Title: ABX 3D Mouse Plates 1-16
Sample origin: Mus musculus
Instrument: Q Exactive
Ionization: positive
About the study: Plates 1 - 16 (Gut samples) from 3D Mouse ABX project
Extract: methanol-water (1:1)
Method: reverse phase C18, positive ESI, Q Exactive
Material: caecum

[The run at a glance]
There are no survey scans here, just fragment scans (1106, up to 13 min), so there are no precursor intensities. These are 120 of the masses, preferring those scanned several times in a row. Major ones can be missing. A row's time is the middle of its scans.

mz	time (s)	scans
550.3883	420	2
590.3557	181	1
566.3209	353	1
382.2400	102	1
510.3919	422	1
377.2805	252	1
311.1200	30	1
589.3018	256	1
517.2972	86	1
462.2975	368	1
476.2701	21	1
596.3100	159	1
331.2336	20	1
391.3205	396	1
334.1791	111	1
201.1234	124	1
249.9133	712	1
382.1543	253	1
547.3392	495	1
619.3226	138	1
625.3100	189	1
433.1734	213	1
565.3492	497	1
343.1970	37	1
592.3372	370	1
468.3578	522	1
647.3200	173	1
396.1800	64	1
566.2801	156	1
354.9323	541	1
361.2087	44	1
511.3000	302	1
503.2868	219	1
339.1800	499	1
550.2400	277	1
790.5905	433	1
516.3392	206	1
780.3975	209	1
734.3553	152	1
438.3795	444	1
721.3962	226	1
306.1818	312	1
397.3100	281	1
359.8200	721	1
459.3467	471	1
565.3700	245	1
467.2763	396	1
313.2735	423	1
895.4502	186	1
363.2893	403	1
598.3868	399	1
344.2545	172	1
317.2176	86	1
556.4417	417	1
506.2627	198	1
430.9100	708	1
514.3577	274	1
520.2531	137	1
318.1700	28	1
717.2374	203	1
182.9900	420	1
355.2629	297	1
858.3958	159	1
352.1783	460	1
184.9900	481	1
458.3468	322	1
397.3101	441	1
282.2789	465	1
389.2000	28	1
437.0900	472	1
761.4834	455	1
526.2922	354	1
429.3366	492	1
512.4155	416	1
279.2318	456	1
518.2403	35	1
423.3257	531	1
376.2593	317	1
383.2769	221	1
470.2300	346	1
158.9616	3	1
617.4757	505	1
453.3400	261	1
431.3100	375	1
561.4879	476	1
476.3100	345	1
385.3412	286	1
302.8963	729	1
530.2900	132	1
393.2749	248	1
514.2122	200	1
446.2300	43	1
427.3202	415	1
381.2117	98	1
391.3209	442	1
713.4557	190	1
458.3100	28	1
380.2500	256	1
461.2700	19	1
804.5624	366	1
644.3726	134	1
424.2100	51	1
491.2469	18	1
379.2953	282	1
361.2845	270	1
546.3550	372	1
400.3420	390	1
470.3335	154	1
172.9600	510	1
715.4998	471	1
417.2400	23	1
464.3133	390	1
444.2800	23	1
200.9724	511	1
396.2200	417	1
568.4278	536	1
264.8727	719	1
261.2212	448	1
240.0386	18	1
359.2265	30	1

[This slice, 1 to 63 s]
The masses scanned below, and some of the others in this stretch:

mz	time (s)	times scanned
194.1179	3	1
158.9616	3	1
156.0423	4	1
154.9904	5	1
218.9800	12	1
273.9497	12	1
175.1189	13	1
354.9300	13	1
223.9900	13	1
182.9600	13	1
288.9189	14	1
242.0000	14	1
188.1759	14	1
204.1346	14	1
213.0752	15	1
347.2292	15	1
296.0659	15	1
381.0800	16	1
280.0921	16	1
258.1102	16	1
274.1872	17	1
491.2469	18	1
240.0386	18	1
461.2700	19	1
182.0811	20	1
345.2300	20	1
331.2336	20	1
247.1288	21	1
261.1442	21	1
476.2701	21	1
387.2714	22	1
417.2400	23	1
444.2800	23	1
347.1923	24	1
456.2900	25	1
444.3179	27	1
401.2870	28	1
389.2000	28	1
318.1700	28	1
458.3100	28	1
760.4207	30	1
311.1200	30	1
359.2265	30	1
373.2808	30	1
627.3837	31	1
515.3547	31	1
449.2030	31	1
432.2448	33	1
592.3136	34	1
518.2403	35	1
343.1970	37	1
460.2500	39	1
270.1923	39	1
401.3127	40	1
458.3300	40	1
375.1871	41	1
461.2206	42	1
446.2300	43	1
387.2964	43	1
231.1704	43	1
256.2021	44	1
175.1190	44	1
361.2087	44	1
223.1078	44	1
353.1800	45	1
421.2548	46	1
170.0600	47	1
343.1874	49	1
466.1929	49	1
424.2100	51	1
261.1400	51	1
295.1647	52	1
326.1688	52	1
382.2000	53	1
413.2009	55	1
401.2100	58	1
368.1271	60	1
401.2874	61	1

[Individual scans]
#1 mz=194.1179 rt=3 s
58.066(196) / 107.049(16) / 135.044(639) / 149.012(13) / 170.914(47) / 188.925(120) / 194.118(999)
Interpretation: Tentatively (4-carboxyphenyl)methyl-trimethylazanium, C[N+](C)(C)Cc1ccc(C(=O)O)cc1 or a related isomer (C11H16NO2, [M]+).
Peaks: 194.118: C11H16NO2+ precursor; 135.044: C8H7O2+; 58.066: C3H8N+
Ranked candidates for C11H16NO2 [M]+: 39% (4-carboxyphenyl)methyl-trimethylazanium, C[N+](C)(C)Cc1ccc(C(=O)O)cc1; 3% (3-carboxyphenyl)methyl-trimethylazanium, C[N+](C)(C)Cc1cccc(C(=O)O)c1; 58% none of these

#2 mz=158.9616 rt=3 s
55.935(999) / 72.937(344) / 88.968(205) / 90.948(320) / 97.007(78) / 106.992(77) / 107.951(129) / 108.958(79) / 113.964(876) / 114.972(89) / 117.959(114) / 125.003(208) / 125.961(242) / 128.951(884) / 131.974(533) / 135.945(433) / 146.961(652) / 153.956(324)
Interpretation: Reads as salt cluster ion.

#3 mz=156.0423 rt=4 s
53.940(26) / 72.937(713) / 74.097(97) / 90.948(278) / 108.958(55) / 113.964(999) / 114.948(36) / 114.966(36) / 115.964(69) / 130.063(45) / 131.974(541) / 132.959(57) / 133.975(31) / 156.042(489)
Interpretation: Reads as inorganic or metal-containing ion. This scan alone may not settle the call.

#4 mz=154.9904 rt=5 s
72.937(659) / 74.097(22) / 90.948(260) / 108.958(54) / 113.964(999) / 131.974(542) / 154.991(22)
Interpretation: Reads as inorganic or metal-containing ion.

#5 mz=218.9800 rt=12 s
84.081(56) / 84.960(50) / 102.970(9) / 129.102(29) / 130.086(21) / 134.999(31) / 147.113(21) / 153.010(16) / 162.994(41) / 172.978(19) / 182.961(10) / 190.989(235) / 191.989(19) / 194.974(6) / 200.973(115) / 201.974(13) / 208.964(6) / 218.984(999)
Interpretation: Reads as inorganic or metal-containing ion. This scan alone may not settle the call.

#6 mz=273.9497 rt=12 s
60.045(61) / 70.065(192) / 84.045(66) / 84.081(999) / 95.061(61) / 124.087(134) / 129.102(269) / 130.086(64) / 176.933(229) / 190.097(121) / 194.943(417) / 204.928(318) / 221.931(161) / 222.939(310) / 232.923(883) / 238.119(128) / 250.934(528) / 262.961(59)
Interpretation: Reads as inorganic or metal-containing ion. This scan alone may not settle the call.

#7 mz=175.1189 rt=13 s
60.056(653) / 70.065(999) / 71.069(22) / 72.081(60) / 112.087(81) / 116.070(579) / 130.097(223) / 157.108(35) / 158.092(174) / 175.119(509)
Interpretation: Putatively Arginine (C6H14N4O2, [M+H]+): N=C(N)NCCCC(N)C(=O)O. Compound class: Carboxylic acids and derivatives.
Peaks: 175.119: C6H15N4O2+ precursor; 158.092: C6H12N3O2+; 157.108: C6H13N4O+; 130.097: C5H12N3O+; 116.070: C5H10NO2+; 112.087: C5H10N3+; 72.081: C4H10N+; 70.065: C4H8N+

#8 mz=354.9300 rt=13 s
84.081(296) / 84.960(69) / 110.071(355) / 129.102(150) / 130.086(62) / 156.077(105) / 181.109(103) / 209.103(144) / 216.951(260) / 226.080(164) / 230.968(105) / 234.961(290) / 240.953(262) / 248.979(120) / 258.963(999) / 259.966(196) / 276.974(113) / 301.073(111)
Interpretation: Reads as metal adduct ion.

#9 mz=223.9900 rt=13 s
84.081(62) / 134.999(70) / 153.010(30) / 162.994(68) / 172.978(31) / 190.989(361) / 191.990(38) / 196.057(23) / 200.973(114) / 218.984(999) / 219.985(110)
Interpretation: Reads as metal adduct ion.

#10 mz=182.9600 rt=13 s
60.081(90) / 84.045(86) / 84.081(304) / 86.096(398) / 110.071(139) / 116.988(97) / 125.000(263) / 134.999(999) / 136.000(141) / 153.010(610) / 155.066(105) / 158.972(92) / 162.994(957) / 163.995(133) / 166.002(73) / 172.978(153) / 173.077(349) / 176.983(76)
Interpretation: Unknown.

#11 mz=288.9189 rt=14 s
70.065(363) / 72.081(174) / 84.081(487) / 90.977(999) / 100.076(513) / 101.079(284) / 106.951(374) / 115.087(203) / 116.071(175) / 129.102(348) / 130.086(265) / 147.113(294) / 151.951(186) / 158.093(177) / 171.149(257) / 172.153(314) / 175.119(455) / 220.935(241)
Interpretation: Reads as inorganic or metal-containing ion. This scan alone may not settle the call.

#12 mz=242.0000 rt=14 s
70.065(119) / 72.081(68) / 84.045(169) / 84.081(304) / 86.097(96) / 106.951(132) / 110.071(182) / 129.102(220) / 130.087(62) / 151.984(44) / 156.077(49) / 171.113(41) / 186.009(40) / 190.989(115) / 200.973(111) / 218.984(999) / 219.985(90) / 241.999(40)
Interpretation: Reads as inorganic or metal-containing ion. This scan alone may not settle the call.

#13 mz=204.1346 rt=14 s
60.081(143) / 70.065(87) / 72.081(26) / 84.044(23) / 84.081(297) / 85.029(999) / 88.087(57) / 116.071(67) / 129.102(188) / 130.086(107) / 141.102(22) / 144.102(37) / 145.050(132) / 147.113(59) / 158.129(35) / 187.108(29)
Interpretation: Tentatively GK dipeptide, NCCCCC(NC(=O)CN)C(=O)O or a related isomer (C8H17N3O3, [M+H]+). Likely class: Carboxylic acids and derivatives.
Peaks: 147.113: C6H15N2O2+; 130.086: C6H12NO2+; 129.102: C6H13N2O+; 116.071: C5H10NO2+; 88.087: C3H10N3+; 85.029: C4H5O2+; 84.081: C5H10N+; 70.065: C4H8N+; 60.081: C3H10N+

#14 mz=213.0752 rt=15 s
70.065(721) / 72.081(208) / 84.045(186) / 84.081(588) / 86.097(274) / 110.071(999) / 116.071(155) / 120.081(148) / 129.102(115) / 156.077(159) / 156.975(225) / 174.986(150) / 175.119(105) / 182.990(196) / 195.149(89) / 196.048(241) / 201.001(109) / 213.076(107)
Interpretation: Appears at about the same time as scan 7, and together they fit one molecule, C6H14N4O2, as [M+H]+ there and [M+K]+ here. Tentatively Arginine, NC(N)=NCCCC(N)C(=O)O or a related isomer (C6H14N4O2, [M+K]+). Likely class: Carboxylic acids and derivatives.
Peaks: 213.076: C6H14KN4O2+ precursor; 196.048: C6H11KN3O2+; 156.077: C6H10N3O2+; 129.102: C6H13N2O+; 116.071: C5H10NO2+; 110.071: C5H8N3+; 86.097: C5H12N+; 84.081: C5H10N+; 84.045: C4H6NO+; 72.081: C4H10N+; 70.065: C4H8N+
Ranked candidates for C6H14N4O2 [M+K]+: 32% Arginine, NC(N)=NCCCC(N)C(=O)O; 68% none of these

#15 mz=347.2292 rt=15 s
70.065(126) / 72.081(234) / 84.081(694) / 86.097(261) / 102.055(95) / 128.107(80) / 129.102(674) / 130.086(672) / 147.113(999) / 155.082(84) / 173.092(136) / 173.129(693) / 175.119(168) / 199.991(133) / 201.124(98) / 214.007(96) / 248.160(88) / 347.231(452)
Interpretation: Likely formula C15H30N4O5 ([M+H]+, ion C15H31N4O5+). Likely class: Polypeptides.
Peaks: 347.231: C15H31N4O5+ precursor; 248.160: C10H22N3O4+; 201.124: C9H17N2O3+; 175.119: C6H15N4O2+; 173.129: C8H17N2O2+; 173.092: C7H13N2O3+; 155.082: C7H11N2O2+; 147.113: C6H15N2O2+; 130.086: C6H12NO2+; 129.102: C6H13N2O+; 128.107: C7H14NO+; 102.055: C4H8NO2+; 86.097: C5H12N+; 84.081: C5H10N+; 72.081: C4H10N+; 70.065: C4H8N+
Ranked candidates for C15H30N4O5 [M+H]+: 13% isoleucylseryllysine, CCC(C)C(N)C(=O)NC(CO)C(=O)NC(CCCCN)C(=O)O; 9% Leu-Ser-Lys, CC(C)CC(N)C(=O)NC(CO)C(=O)NC(CCCCN)C(=O)O; 6% serylisoleucyllysine, CCC(C)C(NC(=O)C(N)CO)C(=O)NC(CCCCN)C(=O)O; 5% serylleucyllysine, CC(C)CC(NC(=O)C(N)CO)C(=O)NC(CCCCN)C(=O)O; 67% none of these

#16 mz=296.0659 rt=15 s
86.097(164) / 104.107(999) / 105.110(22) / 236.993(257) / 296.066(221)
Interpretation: Likely Glycero-3-phosphocholine, C[N+](C)(C)CCOP(=O)([O-])OCC(O)CO (C8H20NO6P, [M+K]+). Likely class: Glycerophospholipids.
Peaks: 296.066: C8H20KNO6P+ precursor; 236.993: C5H11KO6P+; 104.107: C5H14NO+ choline; 86.097: C5H12N+
Ranked candidates for C8H20NO6P [M+K]+: 87% Glycero-3-phosphocholine, C[N+](C)(C)CCOP(=O)([O-])OCC(O)CO; 13% none of these

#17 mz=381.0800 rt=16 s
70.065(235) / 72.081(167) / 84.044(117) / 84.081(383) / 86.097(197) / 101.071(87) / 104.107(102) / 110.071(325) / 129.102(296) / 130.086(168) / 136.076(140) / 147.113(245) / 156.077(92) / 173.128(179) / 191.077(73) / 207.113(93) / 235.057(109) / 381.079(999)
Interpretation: Small ions: 156.077 C6H10N3O2+, 147.113 C6H15N2O2+, 136.076 C8H10NO+, 130.086 C6H12NO2+, 129.102 C6H13N2O+, 110.071 C5H8N3+, 104.107 C5H14NO+, 101.071 C4H9N2O+, 86.097 C5H12N+, 84.081 C5H10N+, 84.044 C4H6NO+, 72.081 C4H10N+, 70.065 C4H8N+. Possible markers: 136.076 (tyrosine immonium), 110.071 (histidine immonium), 104.107 (choline). Candidate ion formulas, none certain: C11H18N4O9P+ 0.30; C14H17N6O3S2+ 0.23.

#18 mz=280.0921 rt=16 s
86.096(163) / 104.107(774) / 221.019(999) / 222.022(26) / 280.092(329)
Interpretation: Elutes with scan 16, and the two masses fit one molecule, C8H20NO6P, as [M+K]+ there and [M+Na]+ here. C8H20NO6P, seen as [M+Na]+; assigned to Glycero-3-phosphocholine, C[N+](C)(C)CCOP(=O)([O-])OCC(O)CO. Likely class: Glycerophospholipids.
Peaks: 280.092: C8H20NNaO6P+ precursor; 221.019: C5H11NaO6P+; 104.107: C5H14NO+ choline; 86.096: C5H12N+
Ranked candidates for C8H20NO6P [M+Na]+: 98% Glycero-3-phosphocholine, C[N+](C)(C)CCOP(=O)([O-])OCC(O)CO; 2% none of these

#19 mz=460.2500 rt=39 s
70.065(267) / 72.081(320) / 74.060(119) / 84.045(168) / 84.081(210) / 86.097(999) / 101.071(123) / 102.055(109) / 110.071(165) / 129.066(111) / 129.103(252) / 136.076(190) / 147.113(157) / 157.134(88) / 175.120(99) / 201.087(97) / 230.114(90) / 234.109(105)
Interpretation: Small ions: 157.134 C8H17N2O+, 147.113 C6H15N2O2+, 136.076 C8H10NO+, 129.103 C6H13N2O+, 129.066 C5H9N2O2+, 110.071 C5H8N3+, 102.055 C4H8NO2+, 101.071 C4H9N2O+, 86.097 C5H12N+, 84.081 C5H10N+, 84.045 C4H6NO+, 74.060 C3H8NO+, 72.081 C4H10N+, 70.065 C4H8N+. Possible markers: 136.076 (tyrosine immonium), 110.071 (histidine immonium), 86.097 (leucine or isoleucine immonium).

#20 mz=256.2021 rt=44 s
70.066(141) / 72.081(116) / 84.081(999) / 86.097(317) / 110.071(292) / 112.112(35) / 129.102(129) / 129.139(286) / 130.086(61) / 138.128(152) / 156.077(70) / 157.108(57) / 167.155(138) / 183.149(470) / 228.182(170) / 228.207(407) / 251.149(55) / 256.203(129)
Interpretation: Tentative composition C13H26N3O2+.
Peaks: 256.203: C13H26N3O2+ precursor; 228.207: C12H26N3O+; 183.149: C10H19N2O+; 167.155: C10H19N2+; 156.077: C6H10N3O2+; 138.128: C9H16N+; 130.086: C6H12NO2+; 129.139: C7H17N2+; 129.102: C6H13N2O+; 110.071: C5H8N3+; 86.097: C5H12N+; 84.081: C5H10N+; 72.081: C4H10N+; 70.066: C4H8N+

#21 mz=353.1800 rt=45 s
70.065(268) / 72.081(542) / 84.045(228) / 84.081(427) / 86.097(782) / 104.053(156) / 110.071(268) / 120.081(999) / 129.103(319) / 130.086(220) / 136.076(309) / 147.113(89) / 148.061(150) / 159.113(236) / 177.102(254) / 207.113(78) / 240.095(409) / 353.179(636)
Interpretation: Tentative composition C14H26N4NaO5+. This ion alone may not settle the call.
Peaks: 353.179: C14H26N4NaO5+ precursor; 240.095: C8H15N3NaO4+; 207.113: C11H15N2O2+; 177.102: C10H13N2O+; 159.113: C7H15N2O2+; 148.061: C5H10NO4+; 147.113: C6H15N2O2+; 136.076: C8H10NO+; 130.086: C6H12NO2+; 129.103: C6H13N2O+; 120.081: C8H10N+; 110.071: C5H8N3+; 86.097: C5H12N+; 84.081: C5H10N+; 84.045: C4H6NO+; 72.081: C4H10N+; 70.065: C4H8N+

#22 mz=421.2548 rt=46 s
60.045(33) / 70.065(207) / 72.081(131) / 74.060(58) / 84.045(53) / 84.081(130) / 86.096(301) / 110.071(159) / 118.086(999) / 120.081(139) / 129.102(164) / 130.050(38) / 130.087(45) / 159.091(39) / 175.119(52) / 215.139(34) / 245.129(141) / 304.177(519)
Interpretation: Small ions: 129.102 C6H13N2O+, 120.081 C8H10N+, 118.086 C5H12NO2+, 110.071 C5H8N3+, 86.096 C5H12N+, 84.081 C5H10N+, 84.045 C4H6NO+, 74.060 C3H8NO+, 72.081 C4H10N+, 70.065 C4H8N+. Possible markers: 110.071 (histidine immonium), 86.096 (leucine or isoleucine immonium), 70.065 (proline immonium).

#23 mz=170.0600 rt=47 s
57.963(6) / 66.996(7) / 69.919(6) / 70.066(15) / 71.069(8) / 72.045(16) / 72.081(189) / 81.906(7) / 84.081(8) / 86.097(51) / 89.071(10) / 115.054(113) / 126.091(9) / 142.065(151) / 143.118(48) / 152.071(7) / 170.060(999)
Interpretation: Ion formula C11H8NO+; adduct and structure open.

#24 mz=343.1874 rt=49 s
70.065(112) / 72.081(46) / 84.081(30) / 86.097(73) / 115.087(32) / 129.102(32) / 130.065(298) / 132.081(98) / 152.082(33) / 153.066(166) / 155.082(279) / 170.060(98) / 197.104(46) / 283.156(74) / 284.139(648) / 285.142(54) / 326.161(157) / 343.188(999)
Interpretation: Tentatively NC(N)=NCCCC1NC(=O)C(Cc2c[nH]c3ccccc23)NC1=O or a related isomer (C17H22N6O2, [M+H]+). Likely class: Indoles and derivatives.
Peaks: 343.188: C17H23N6O2+ precursor; 326.161: C17H20N5O2+; 284.139: C16H18N3O2+; 283.156: C16H19N4O+; 197.104: C8H13N4O2+; 170.060: C11H8NO+; 155.082: C7H11N2O2+; 153.066: C7H9N2O2+; 152.082: C7H10N3O+; 132.081: C9H10N+; 130.065: C9H8N+; 129.102: C6H13N2O+; 115.087: C5H11N2O+; 86.097: C5H12N+; 84.081: C5H10N+; 72.081: C4H10N+; 70.065: C4H8N+

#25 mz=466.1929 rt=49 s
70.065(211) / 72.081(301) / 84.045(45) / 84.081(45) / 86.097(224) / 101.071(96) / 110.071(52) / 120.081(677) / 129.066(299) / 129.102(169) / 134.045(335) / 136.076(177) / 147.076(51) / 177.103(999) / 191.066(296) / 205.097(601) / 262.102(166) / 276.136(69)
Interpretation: Tentatively CC(NC(=O)C(Cc1ccccc1)NC(=O)CN)C(=O)NCC(=O)NC(CC(=O)O)C(=O)O or a related isomer (C20H27N5O8, [M+H]+). Likely class: Polypeptides. This scan alone may not settle the call.
Peaks: 205.097: C11H13N2O2+; 191.066: C6H11N2O5+; 177.103: C10H13N2O+; 147.076: C5H11N2O3+; 136.076: C8H10NO+; 134.045: C4H8NO4+; 129.102: C6H13N2O+; 129.066: C5H9N2O2+; 120.081: C8H10N+; 110.071: C5H8N3+; 101.071: C4H9N2O+; 86.097: C5H12N+; 84.081: C5H10N+; 84.045: C4H6NO+; 72.081: C4H10N+; 70.065: C4H8N+

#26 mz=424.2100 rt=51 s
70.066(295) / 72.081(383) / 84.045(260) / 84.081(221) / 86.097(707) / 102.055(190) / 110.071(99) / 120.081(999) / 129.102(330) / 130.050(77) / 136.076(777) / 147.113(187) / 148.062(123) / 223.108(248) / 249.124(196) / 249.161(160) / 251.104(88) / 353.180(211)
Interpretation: Small ions: 147.113 C6H15N2O2+, 136.076 C8H10NO+, 130.050 C5H8NO3+, 129.102 C6H13N2O+, 120.081 C8H10N+, 110.071 C5H8N3+, 102.055 C4H8NO2+, 86.097 C5H12N+, 84.081 C5H10N+, 84.045 C4H6NO+, 72.081 C4H10N+, 70.066 C4H8N+. Possible markers: 136.076 (tyrosine immonium), 120.081 (phenylalanine immonium), 86.097 (leucine or isoleucine immonium).

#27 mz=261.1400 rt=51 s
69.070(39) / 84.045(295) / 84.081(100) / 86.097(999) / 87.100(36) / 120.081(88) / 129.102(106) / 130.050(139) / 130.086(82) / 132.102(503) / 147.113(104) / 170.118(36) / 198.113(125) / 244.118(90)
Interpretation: Small ions: 147.113 C6H15N2O2+, 132.102 C6H14NO2+, 130.086 C6H12NO2+, 86.097 C5H12N+, 84.081 C5H10N+, 84.045 C4H6NO+. Possible markers: 86.097 (leucine or isoleucine immonium), 84.045 (glutamate or glutamine fragment).

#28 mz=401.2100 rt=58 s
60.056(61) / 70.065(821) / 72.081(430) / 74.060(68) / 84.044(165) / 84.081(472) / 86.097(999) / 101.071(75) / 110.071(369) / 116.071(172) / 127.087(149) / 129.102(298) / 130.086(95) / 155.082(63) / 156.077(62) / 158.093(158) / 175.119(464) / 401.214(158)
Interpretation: Small ions: 156.077 C6H10N3O2+, 155.082 C7H11N2O2+, 130.086 C6H12NO2+, 129.102 C6H13N2O+, 127.087 C6H11N2O+, 116.071 C5H10NO2+, 110.071 C5H8N3+, 101.071 C4H9N2O+, 86.097 C5H12N+, 84.081 C5H10N+, 84.044 C4H6NO+, 74.060 C3H8NO+, 72.081 C4H10N+, 70.065 C4H8N+. Possible markers: 110.071 (histidine immonium), 86.097 (leucine or isoleucine immonium), 84.081 (lysine or pipecolate immonium).

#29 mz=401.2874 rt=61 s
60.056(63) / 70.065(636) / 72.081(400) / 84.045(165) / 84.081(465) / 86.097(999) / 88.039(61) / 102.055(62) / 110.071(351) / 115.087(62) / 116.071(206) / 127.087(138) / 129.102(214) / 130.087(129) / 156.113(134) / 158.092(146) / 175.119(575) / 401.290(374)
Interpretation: [M+H]+ of C18H36N6O4. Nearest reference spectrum leucylisoleucylarginine, CCC(C)C(NC(=O)C(N)CC(C)C)C(=O)NC(CCCN=C(N)N)C(=O)O; the fit is partial, so an isomer is as likely. Compound class: Polypeptides.
Peaks: 401.290: C18H37N6O4+ precursor; 175.119: C6H15N4O2+; 158.092: C6H12N3O2+; 156.113: C7H14N3O+; 130.087: C6H12NO2+; 129.102: C6H13N2O+; 116.071: C5H10NO2+; 115.087: C5H11N2O+; 110.071: C5H8N3+; 102.055: C4H8NO2+; 86.097: C5H12N+; 84.081: C5H10N+; 84.045: C4H6NO+; 72.081: C4H10N+; 70.065: C4H8N+

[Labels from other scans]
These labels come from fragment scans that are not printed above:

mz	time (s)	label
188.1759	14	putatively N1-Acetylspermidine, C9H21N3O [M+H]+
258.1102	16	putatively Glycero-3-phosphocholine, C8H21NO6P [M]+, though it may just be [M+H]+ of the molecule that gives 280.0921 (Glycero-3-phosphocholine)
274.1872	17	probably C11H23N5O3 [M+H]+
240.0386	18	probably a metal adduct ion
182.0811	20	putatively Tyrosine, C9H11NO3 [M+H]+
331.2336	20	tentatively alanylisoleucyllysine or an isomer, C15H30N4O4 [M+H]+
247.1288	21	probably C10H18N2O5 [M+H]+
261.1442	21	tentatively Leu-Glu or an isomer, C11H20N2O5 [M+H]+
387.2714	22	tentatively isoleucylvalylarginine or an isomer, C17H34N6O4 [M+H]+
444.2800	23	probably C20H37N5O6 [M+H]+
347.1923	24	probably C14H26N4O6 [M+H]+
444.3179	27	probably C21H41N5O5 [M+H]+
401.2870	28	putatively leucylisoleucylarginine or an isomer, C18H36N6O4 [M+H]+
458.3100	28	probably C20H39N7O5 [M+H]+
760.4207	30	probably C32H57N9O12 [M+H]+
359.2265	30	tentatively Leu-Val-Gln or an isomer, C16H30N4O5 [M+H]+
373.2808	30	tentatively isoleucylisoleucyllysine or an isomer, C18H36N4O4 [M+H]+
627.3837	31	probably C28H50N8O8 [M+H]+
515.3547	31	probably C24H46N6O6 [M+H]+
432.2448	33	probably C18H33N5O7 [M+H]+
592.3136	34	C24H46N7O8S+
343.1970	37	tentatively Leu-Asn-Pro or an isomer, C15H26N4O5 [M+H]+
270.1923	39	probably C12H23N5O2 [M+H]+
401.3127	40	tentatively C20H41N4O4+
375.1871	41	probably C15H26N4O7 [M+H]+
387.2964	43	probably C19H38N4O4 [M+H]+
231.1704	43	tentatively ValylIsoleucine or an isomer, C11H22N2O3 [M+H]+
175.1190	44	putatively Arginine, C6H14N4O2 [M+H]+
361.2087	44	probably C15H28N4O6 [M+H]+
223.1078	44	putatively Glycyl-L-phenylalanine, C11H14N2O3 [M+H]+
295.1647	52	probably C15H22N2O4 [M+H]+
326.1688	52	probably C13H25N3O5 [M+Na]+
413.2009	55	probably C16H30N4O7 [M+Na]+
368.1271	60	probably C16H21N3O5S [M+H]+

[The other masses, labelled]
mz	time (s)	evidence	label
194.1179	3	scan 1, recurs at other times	tentatively (4-carboxyphenyl)methyl-trimethylazanium or an isomer, C11H16NO2 [M]+, usually a lab contaminant (perhaps background, or a peak's tail)
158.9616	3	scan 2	probably a salt cluster ion
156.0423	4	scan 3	probably an inorganic or metal-containing ion
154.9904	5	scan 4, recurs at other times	probably an inorganic or metal-containing ion (perhaps background, or a peak's tail)
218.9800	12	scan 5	probably an inorganic or metal-containing ion
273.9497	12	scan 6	probably an inorganic or metal-containing ion
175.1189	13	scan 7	putatively Arginine, C6H14N4O2 [M+H]+
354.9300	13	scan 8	probably a metal adduct ion
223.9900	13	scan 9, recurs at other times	probably a metal adduct ion (perhaps background, or a peak's tail)
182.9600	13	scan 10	unknown
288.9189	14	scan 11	probably an inorganic or metal-containing ion
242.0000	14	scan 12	probably an inorganic or metal-containing ion
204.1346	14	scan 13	tentatively GK dipeptide or an isomer, C8H17N3O3 [M+H]+
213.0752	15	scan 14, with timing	probably [M+K]+ of the molecule that gives 175.1189 (putatively Arginine)
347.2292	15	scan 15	probably C15H30N4O5 [M+H]+
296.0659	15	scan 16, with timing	probably [M+K]+ of the molecule that gives 280.0921 (Glycero-3-phosphocholine)
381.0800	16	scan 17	unknown
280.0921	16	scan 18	Glycero-3-phosphocholine, C8H20NO6P [M+Na]+
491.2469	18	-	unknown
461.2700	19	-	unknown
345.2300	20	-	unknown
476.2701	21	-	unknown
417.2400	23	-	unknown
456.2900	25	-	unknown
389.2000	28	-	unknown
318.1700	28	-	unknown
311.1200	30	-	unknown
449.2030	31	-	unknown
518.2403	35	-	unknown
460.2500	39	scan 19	unknown
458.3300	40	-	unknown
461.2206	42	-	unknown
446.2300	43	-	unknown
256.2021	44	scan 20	tentatively C13H26N3O2+
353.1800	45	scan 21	tentatively C14H26N4NaO5+
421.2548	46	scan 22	unknown
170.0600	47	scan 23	probably C11H8NO+
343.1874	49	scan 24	tentatively NC(N)=NCCCC1NC(=O)C(Cc2c[nH]c3ccccc23)NC1=O or an isomer, C17H22N6O2 [M+H]+
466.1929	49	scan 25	tentatively CC(NC(=O)C(Cc1ccccc1)NC(=O)CN)C(=O)NCC(=O)NC(CC(=O)O)C(=O)O or an isomer, C20H27N5O8 [M+H]+
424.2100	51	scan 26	unknown
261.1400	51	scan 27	unknown
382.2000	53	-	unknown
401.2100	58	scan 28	unknown
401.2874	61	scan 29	tentatively leucylisoleucylarginine or an isomer, C18H36N6O4 [M+H]+

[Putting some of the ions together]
- At 13 s, 2 masses probably come from one molecule, putatively Arginine (C6H14N4O2): 175.1189 [M+H]+ and 213.0752 [M+K]+.
- At 16 s, 2 masses probably come from one molecule, Glycero-3-phosphocholine (C8H20NO6P): 280.0921 [M+Na]+ and 296.0659 [M+K]+.